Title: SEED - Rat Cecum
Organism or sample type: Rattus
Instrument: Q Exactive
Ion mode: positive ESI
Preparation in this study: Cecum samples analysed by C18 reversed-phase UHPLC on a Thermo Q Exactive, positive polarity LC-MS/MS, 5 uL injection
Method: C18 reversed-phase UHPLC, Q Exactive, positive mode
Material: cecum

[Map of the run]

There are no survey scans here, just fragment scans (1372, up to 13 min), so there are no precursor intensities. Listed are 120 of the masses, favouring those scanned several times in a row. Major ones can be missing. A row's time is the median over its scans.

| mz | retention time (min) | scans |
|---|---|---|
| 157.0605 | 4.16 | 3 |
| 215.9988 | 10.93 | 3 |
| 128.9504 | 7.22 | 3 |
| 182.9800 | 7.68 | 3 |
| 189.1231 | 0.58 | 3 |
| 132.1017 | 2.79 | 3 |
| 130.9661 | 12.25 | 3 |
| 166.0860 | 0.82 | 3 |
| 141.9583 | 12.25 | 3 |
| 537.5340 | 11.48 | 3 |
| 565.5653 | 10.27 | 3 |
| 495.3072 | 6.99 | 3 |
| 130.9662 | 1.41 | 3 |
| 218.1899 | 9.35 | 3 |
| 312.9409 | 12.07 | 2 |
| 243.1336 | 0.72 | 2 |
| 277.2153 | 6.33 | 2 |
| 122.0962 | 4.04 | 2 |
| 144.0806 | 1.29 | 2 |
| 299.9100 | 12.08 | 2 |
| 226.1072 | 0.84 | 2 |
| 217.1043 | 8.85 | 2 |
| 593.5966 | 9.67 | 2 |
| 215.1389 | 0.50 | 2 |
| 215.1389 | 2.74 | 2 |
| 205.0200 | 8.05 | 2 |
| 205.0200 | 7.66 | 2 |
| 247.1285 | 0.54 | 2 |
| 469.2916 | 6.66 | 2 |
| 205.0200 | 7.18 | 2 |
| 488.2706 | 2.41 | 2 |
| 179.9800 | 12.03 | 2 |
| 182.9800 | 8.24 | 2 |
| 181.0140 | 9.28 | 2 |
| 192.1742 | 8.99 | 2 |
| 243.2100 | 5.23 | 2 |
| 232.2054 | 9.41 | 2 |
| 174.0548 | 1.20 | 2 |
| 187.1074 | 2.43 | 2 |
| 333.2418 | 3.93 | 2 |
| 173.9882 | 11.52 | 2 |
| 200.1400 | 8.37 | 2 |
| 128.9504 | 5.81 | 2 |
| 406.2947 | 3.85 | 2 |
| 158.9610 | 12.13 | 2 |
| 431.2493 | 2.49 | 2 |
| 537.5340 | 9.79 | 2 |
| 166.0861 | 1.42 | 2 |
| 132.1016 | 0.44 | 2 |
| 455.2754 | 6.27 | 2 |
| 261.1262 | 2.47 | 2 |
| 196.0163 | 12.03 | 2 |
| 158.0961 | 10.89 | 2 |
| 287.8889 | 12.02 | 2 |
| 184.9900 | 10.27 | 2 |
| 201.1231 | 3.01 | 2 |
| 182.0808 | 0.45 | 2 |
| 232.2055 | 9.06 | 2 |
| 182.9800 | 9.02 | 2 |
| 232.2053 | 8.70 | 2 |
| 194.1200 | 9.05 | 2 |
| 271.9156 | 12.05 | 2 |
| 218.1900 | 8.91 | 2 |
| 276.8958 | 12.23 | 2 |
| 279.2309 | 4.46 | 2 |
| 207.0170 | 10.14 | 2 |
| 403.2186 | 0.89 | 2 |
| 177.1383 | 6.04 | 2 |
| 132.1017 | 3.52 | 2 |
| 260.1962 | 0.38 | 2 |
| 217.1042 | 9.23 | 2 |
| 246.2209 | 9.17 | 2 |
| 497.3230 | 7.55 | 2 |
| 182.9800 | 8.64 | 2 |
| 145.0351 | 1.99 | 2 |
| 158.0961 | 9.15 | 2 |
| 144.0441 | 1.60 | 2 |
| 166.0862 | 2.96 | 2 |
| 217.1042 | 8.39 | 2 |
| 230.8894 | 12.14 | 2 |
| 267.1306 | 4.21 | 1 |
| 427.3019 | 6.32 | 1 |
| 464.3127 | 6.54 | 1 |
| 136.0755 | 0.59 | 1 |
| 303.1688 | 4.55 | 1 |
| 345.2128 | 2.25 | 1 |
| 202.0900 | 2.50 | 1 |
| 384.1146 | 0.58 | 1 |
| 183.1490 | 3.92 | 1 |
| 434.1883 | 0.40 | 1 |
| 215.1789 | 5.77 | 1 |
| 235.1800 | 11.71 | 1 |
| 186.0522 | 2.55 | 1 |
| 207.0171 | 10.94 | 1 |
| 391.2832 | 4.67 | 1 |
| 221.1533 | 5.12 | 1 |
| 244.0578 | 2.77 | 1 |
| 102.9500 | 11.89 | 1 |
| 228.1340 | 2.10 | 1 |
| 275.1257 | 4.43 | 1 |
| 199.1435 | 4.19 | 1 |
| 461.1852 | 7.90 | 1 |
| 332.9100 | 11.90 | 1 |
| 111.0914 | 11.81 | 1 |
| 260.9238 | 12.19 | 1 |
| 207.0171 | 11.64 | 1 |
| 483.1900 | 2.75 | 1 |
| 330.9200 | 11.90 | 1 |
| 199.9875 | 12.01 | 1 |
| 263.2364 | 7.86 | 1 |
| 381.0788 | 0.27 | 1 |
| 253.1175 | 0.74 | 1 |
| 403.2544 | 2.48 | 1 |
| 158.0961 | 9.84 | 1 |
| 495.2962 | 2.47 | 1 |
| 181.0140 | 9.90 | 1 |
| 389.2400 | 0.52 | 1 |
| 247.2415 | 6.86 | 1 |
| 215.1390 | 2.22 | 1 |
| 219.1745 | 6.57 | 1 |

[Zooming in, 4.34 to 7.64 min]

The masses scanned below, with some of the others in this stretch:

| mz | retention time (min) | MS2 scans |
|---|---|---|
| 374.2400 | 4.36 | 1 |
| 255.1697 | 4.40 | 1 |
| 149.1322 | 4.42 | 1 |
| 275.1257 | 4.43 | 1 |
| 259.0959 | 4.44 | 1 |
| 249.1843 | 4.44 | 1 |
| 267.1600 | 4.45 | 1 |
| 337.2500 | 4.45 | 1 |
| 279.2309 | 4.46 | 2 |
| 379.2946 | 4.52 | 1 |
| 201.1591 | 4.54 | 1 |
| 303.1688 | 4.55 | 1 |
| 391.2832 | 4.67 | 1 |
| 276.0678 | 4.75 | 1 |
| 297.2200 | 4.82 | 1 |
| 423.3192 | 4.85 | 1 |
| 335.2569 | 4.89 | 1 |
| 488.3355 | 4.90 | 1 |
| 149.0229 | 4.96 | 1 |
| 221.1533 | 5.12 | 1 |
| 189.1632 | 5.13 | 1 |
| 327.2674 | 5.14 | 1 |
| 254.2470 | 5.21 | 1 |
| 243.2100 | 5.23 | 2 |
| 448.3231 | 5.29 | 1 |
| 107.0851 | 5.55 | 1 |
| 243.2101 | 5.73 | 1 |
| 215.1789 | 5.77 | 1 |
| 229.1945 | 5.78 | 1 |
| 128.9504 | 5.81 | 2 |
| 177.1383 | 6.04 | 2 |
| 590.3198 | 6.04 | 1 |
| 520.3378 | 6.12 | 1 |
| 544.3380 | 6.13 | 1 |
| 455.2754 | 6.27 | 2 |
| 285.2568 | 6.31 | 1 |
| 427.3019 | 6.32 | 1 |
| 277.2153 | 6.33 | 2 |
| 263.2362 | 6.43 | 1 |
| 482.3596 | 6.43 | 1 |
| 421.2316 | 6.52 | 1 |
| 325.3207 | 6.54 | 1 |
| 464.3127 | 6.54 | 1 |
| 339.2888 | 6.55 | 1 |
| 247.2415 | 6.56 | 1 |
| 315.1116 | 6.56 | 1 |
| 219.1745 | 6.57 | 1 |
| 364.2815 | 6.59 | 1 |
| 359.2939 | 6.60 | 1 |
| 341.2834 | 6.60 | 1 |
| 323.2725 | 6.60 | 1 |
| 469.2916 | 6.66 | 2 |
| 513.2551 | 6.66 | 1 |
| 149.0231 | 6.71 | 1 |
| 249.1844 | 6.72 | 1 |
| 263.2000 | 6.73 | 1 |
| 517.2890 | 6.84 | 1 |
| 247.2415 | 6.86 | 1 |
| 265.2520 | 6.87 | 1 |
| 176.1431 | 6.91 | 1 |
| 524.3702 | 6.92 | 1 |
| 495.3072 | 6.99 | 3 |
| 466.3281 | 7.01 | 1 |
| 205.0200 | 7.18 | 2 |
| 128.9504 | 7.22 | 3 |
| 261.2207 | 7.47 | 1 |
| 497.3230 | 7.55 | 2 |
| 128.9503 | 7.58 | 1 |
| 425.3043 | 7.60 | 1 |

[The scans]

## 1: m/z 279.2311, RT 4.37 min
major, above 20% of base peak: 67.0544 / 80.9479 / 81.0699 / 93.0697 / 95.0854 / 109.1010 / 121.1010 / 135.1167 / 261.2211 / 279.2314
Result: Composition C18H31O2+; not identified further. Class: Fatty Acyls.
Peak assignments:
67.0544: C5H7+
81.0699: C6H9+
93.0697: C7H9+
95.0854: C7H11+
109.1010: C8H13+
121.1010: C9H13+
135.1167: C10H15+
261.2211: C18H29O+ loss of H2O
279.2314: precursor

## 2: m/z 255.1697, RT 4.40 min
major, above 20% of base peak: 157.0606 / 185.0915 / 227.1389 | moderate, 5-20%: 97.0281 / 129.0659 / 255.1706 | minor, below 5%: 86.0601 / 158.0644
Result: Likely formula C13H22N2O3 ([M+H]+, ion C13H23N2O3+).
Ranked candidates for C13H22N2O3 [M+H]+:
1,5-diethyl-5-pentan-2-yl-1,3-diazinane-2,4,6-trione, CCCC(C)C1(CC)C(=O)NC(=O)N(CC)C1=O, p=0.13
5,5-diethyl-1-pentan-3-yl-1,3-diazinane-2,4,6-trione, CCC(CC)N1C(=O)NC(=O)C(CC)(CC)C1=O, p=0.04
other, p=0.83
Peak assignments:
97.0281: C5H5O2+
129.0659: C5H9N2O2+
157.0606: C6H9N2O3+ loss of C7H14
185.0915: C8H13N2O3+ loss of C5H10
227.1389: C11H19N2O3+ loss of C2H4
255.1706: precursor

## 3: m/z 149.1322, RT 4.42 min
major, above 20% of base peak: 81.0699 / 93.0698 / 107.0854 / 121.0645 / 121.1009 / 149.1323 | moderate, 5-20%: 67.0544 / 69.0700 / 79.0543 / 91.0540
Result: Composition C11H17+; not identified further.
Peak assignments:
67.0544: C5H7+ loss of C6H10
69.0700: C5H9+ loss of C6H8
79.0543: C6H7+ loss of C5H10
81.0699: C6H9+ loss of C5H8
91.0540: C7H7+ loss of C4H10
93.0698: C7H9+ loss of C4H8
107.0854: C8H11+ loss of C3H6
121.1009: C9H13+ loss of C2H4
149.1323: precursor

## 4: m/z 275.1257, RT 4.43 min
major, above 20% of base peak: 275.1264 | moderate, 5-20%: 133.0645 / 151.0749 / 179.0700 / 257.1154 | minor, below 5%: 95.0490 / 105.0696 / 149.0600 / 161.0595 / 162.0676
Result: Composition C16H19O4+; not identified further.
Peak assignments:
95.0490: C6H7O+
105.0696: C8H9+
133.0645: C9H9O+
149.0600: C9H9O2+
151.0749: C9H11O2+
161.0595: C10H9O2+
162.0676: C10H10O2+•
179.0700: C10H11O3+ loss of C6H8O
275.1264: precursor

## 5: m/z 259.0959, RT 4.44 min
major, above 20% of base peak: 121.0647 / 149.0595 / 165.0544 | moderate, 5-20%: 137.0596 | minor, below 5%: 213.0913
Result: Composition C15H15O4+; not identified further. Class: Stilbenes.
Peak assignments:
121.0647: C8H9O+
137.0596: C8H9O2+
149.0595: C9H9O2+
165.0544: C9H9O3+ loss of C6H6O
213.0913: C14H13O2+ loss of CH2O2

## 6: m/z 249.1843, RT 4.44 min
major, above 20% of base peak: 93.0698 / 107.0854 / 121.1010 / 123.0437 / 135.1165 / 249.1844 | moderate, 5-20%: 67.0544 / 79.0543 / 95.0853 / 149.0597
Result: Composition C16H25O2+; not identified further.
Peak assignments:
67.0544: C5H7+
79.0543: C6H7+
93.0698: C7H9+
95.0853: C7H11+
107.0854: C8H11+
121.1010: C9H13+
123.0437: C7H7O2+
135.1165: C10H15+
149.0597: C9H9O2+
249.1844: precursor

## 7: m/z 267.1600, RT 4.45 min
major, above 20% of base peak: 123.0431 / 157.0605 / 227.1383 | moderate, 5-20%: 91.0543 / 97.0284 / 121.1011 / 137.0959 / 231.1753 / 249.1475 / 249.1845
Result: Ion formula probably C15H23O4+. Some main peaks are unassigned, so the spectrum may be mixed.

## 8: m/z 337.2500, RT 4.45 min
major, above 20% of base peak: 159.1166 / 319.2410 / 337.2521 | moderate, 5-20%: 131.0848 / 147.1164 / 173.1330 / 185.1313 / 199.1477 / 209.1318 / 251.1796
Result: Ion formula probably C24H33O+.
Peak assignments:
131.0848: C10H11+
147.1164: C11H15+
159.1166: C12H15+
173.1330: C13H17+
185.1313: C14H17+
199.1477: C15H19+
209.1318: C16H17+
251.1796: C19H23+ loss of C5H10O
319.2410: C24H31+ loss of H2O
337.2521: precursor

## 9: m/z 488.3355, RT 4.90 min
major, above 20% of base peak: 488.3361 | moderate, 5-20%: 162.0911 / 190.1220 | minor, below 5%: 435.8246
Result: Ion formula probably C29H46NO5+.
Peak assignments:
162.0911: C10H12NO+
190.1220: C12H16NO+
488.3361: precursor

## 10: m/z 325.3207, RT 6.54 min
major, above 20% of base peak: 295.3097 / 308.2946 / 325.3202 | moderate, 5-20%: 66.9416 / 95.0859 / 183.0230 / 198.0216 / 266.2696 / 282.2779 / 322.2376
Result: Composition C20H41N2O+; not identified further.
Peak assignments:
95.0859: C7H11+
282.2779: C18H36NO+ loss of C2H5N
295.3097: C19H39N2+ loss of CH2O
308.2946: C20H38NO+ loss of NH3
325.3202: precursor

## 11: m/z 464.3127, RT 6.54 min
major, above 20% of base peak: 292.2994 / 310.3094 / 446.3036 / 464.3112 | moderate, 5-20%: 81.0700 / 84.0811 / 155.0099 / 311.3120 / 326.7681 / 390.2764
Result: Lipid LPE O-18:2 (C23H46NO6P, [M+H]+); chains and positions are not fixed.
Peak assignments:
81.0700: C6H9+
84.0811: C5H10N+
155.0099: C3H8O5P+
292.2994: C20H38N+
310.3094: C20H40NO+
390.2764: C20H41NO4P+ loss of C3H6O2
446.3036: C23H45NO5P+ loss of H2O
464.3112: precursor

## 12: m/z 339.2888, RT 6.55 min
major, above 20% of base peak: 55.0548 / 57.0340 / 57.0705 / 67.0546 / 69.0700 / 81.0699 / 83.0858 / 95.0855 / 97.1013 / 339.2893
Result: Likely formula C21H40O4 ([M+H-H2O]+, ion C21H39O3+).
Peak assignments:
55.0548: C4H7+
57.0340: C3H5O+
57.0705: C4H9+
67.0546: C5H7+
69.0700: C5H9+
81.0699: C6H9+
83.0858: C6H11+
95.0855: C7H11+
97.1013: C7H13+
339.2893: precursor

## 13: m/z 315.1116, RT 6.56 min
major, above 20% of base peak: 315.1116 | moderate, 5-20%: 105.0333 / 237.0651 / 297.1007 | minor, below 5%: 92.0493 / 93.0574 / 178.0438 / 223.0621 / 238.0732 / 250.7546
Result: Likely formula C20H14N2O2 ([M+H]+, ion C20H15N2O2+).
Ranked candidates for C20H14N2O2 [M+H]+:
1-amino-4-anilinoanthracene-9,10-dione, Nc1ccc(Nc2ccccc2)c2c1C(=O)c1ccccc1C2=O, p=0.48
other, p=0.52
Peak assignments:
92.0493: C6H6N+
105.0333: C7H5O+
223.0621: C14H9NO2+•
237.0651: C14H9N2O2+ loss of C6H6
238.0732: C14H10N2O2+•
297.1007: C20H13N2O+ loss of H2O
315.1116: precursor

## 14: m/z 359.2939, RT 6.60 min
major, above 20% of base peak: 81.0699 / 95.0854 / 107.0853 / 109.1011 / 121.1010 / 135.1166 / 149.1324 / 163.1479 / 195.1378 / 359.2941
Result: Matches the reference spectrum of Lithocholic acid. Formula C24H40O3, ion [M+H-H2O]+, structure CC(CCC(=O)O)C1CCC2C3CCC4CC(O)CCC4(C)C3CCC12C.
Peak assignments:
81.0699: C6H9+
95.0854: C7H11+
107.0853: C8H11+
109.1011: C8H13+
121.1010: C9H13+
135.1166: C10H15+
149.1324: C11H17+
163.1479: C12H19+
195.1378: C12H19O2+
359.2941: precursor

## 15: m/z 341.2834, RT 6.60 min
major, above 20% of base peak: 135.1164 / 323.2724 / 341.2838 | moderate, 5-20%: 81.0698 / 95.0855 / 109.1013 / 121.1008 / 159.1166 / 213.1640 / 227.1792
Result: Composition C24H37O+; not identified further.
Ranked candidates:
CC(CCC=O)C1CCC2C3CCC4CC(O)CCC4(C)C3=CCC12C as [M+H-H2O]+, p=0.04
CC(=O)CCCC1CCC2C3CC=C4CC(O)CCC4(C)C3CCC12C as [M+H-H2O]+, p=0.03
Lithocholic acid, CC(CCC(=O)O)C1CCC2C3CCC4CC(O)CCC4(C)C3CCC12C as [M+H-2H2O]+, p=0.03
other, p=0.90
Peak assignments:
81.0698: C6H9+
95.0855: C7H11+
109.1013: C8H13+
121.1008: C9H13+
135.1164: C10H15+
159.1166: C12H15+
213.1640: C16H21+
227.1792: C17H23+
323.2724: C24H35+ loss of H2O
341.2838: precursor

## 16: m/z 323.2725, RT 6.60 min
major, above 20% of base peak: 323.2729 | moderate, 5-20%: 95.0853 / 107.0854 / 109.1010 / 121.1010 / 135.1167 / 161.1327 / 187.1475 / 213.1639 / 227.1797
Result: Composition C24H35+; not identified further.
Peak assignments:
95.0853: C7H11+
107.0854: C8H11+
109.1010: C8H13+
121.1010: C9H13+
135.1167: C10H15+
161.1327: C12H17+
187.1475: C14H19+
213.1639: C16H21+
227.1797: C17H23+ loss of C7H12
323.2729: precursor

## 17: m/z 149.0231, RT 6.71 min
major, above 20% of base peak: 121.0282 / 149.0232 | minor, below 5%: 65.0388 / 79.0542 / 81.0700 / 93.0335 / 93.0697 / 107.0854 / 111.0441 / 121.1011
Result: Composition C8H5O3+; not identified further.
Peak assignments:
65.0388: C5H5+ loss of C3O3
93.0335: C6H5O+ loss of C2O2
121.0282: C7H5O2+ loss of CO
149.0232: precursor

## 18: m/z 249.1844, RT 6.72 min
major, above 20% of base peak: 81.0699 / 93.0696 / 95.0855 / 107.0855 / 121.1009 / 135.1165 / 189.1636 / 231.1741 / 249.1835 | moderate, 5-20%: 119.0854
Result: Composition C16H25O2+; not identified further.
Peak assignments:
81.0699: C6H9+
93.0696: C7H9+
95.0855: C7H11+
107.0855: C8H11+
119.0854: C9H11+
121.1009: C9H13+
135.1165: C10H15+
189.1636: C14H21+ loss of C2H4O2
231.1741: C16H23O+ loss of H2O
249.1835: precursor

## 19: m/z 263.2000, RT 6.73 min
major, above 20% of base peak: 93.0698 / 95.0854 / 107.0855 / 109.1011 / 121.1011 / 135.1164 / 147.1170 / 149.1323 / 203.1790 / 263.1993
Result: Composition C17H27O2+; not identified further.
Peak assignments:
93.0698: C7H9+
95.0854: C7H11+
107.0855: C8H11+
109.1011: C8H13+
121.1011: C9H13+
135.1164: C10H15+
147.1170: C11H15+
149.1323: C11H17+
203.1790: C15H23+ loss of C2H4O2
263.1993: precursor

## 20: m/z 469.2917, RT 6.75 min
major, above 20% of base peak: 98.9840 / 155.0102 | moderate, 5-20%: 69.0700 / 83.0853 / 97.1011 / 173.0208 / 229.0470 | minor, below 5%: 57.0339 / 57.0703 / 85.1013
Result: Lipid LPG O-16:1 (C22H45O8P, [M+H]+); chains and positions are not fixed.
Peak assignments:
57.0339: C3H5O+
57.0703: C4H9+
69.0700: C5H9+
83.0853: C6H11+
97.1011: C7H13+
98.9840: H4O4P+
155.0102: C3H8O5P+
173.0208: C3H10O6P+
229.0470: C6H14O7P+

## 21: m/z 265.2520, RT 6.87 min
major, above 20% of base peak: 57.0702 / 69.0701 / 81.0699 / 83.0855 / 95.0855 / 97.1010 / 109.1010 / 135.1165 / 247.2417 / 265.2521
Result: FA 18:1, C18H34O2, [M+H-H2O]+ (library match).
Peak assignments:
57.0702: C4H9+
69.0701: C5H9+
81.0699: C6H9+
83.0855: C6H11+
95.0855: C7H11+
97.1010: C7H13+
109.1010: C8H13+
135.1165: C10H15+
247.2417: C18H31+ loss of H2O
265.2521: precursor

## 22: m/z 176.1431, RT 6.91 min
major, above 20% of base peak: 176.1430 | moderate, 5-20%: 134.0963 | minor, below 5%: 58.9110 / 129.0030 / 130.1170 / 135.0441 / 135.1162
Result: Composition C12H18N+; not identified further.
Peak assignments:
134.0963: C9H12N+ loss of C3H6
135.1162: C10H15+ loss of C2H3N
176.1430: precursor

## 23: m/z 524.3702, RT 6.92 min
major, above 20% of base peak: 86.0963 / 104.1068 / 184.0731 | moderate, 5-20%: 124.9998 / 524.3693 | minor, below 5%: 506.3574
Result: Lipid: LPC 18:0 (C26H54NO7P, [M+H]+).
Peak assignments:
86.0963: C5H12N+
104.1068: C5H14NO+
124.9998: C2H6O4P+
184.0731: C5H15NO4P+
524.3693: precursor

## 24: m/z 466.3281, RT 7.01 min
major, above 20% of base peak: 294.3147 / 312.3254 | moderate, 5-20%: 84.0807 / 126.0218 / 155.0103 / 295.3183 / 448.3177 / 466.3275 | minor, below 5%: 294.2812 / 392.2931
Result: Likely formula C23H48NO6P ([M+H]+, ion C23H49NO6P+).
Ranked candidates for C23H48NO6P [M+H]+:
CCCCCCCCC=CCCCCCCCCNCCOP(=O)(O)OCC(O)CO (in silico), p=0.15
other, p=0.85
Peak assignments:
84.0807: C5H10N+
155.0103: C3H8O5P+
294.3147: C20H40N+
312.3254: C20H42NO+
448.3177: C23H47NO5P+ loss of H2O
466.3275: precursor

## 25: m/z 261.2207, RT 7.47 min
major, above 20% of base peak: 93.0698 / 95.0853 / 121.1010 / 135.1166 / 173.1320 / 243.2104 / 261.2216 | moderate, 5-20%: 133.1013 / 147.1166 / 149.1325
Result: Composition C18H29O+; not identified further. Class: Fatty Acyls.
Peak assignments:
93.0698: C7H9+
95.0853: C7H11+
121.1010: C9H13+
133.1013: C10H13+
135.1166: C10H15+
147.1166: C11H15+
149.1325: C11H17+
173.1320: C13H17+ loss of C5H12O
243.2104: C18H27+ loss of H2O
261.2216: precursor

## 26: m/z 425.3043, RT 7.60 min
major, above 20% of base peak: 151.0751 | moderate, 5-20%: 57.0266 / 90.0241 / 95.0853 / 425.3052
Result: Composition C28H41O3+; not identified further.
Ranked candidates:
CCCCCc1cc(OC(=O)C23CC(C)(C2)C3)c2c(c1)OC(C)(C)C1CCC(C)CC21 as [M+H]+, p=0.07
atomaric acid, COc1cc(C)c(O)c(CC2(C)C(C)CCC3(C)C(CCC(=O)O)C(=C(C)C)CCC23)c1 as [M+H-H2O]+, p=0.03
other, p=0.90
Peak assignments:
95.0853: C7H11+
151.0751: C9H11O2+
425.3052: precursor

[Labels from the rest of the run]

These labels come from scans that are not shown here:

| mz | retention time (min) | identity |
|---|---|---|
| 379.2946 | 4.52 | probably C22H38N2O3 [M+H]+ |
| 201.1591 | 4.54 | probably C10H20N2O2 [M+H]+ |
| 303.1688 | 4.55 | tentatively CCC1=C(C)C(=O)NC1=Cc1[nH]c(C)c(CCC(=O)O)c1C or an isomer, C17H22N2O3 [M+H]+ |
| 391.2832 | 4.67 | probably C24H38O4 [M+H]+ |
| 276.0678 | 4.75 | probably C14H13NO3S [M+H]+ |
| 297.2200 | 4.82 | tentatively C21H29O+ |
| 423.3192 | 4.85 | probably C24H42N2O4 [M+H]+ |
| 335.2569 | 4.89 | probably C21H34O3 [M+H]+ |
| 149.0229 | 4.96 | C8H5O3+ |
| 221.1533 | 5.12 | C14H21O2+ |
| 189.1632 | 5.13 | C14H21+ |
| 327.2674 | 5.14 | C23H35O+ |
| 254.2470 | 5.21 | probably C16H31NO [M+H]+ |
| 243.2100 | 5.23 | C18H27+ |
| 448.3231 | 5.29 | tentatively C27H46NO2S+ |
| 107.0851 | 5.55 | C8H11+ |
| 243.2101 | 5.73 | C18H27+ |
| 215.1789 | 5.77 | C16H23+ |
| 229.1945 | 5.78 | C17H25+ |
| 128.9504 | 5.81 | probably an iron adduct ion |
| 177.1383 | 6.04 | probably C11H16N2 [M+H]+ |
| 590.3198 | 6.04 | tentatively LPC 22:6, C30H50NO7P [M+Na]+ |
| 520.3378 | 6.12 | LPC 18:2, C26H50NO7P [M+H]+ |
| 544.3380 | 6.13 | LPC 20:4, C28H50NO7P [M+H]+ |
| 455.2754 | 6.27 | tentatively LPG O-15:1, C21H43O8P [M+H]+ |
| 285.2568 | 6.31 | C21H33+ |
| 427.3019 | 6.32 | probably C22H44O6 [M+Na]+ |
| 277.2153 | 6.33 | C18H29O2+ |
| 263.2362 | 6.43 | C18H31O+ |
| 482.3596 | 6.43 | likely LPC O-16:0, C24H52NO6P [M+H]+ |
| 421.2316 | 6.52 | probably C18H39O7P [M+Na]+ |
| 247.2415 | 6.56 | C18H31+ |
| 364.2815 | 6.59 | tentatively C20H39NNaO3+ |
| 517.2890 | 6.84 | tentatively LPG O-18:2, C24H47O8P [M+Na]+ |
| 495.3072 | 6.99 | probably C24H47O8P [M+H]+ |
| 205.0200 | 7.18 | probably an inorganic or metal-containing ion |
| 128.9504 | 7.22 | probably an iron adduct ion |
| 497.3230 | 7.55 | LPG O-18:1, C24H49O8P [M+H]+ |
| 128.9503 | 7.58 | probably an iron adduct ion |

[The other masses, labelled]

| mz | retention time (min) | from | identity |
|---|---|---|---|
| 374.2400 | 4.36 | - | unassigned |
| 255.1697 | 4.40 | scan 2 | probably C13H22N2O3 [M+H]+ |
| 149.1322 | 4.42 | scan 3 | C11H17+ |
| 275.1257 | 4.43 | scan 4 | C16H19O4+ |
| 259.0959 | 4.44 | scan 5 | C15H15O4+ |
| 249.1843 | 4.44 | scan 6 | C16H25O2+ |
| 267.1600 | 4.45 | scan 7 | tentatively C15H23O4+ (the spectrum may be mixed) |
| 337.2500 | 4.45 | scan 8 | tentatively C24H33O+ |
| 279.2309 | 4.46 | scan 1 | C18H31O2+ |
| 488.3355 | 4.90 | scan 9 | tentatively C29H46NO5+ |
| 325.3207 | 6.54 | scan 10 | C20H41N2O+ |
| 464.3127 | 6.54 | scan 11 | LPE O-18:2, C23H46NO6P [M+H]+ |
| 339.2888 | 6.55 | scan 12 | probably C21H40O4 [M+H-H2O]+ |
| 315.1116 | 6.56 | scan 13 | probably C20H14N2O2 [M+H]+ |
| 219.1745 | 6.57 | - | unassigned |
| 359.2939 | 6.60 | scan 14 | putatively Lithocholic acid, C24H40O3 [M+H-H2O]+ |
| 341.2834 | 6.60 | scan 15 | C24H37O+ |
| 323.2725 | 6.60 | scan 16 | C24H35+ |
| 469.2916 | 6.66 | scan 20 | LPG O-16:1, C22H45O8P [M+H]+ |
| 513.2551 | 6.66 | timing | probably [M+2Na-H]+ of the molecule that gives 469.2916 (LPG O-16:1) |
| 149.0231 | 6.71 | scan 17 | C8H5O3+ |
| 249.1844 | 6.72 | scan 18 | C16H25O2+ |
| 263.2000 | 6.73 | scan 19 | C17H27O2+ |
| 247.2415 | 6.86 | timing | probably [M+H-2H2O]+ of the molecule that gives 265.2520 (putatively FA 18:1) |
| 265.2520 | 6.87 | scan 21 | putatively FA 18:1, C18H34O2 [M+H-H2O]+ |
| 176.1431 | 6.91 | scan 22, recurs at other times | C12H18N+ (perhaps background, or a peak's tail) |
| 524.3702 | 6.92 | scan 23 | LPC 18:0, C26H54NO7P [M+H]+ |
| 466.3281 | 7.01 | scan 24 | probably C23H48NO6P [M+H]+ |
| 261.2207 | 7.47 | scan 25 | C18H29O+ |
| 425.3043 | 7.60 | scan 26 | C28H41O3+ |

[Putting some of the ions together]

- At 6.66 min, 2 masses probably come from one molecule, LPG O-16:1 (C22H45O8P): 469.2916 [M+H]+ and 513.2551 [M+2Na-H]+.
- At 6.87 min, 2 masses probably come from one molecule, putatively FA 18:1 (C18H34O2): 265.2520 [M+H-H2O]+ and 247.2415 [M+H-2H2O]+.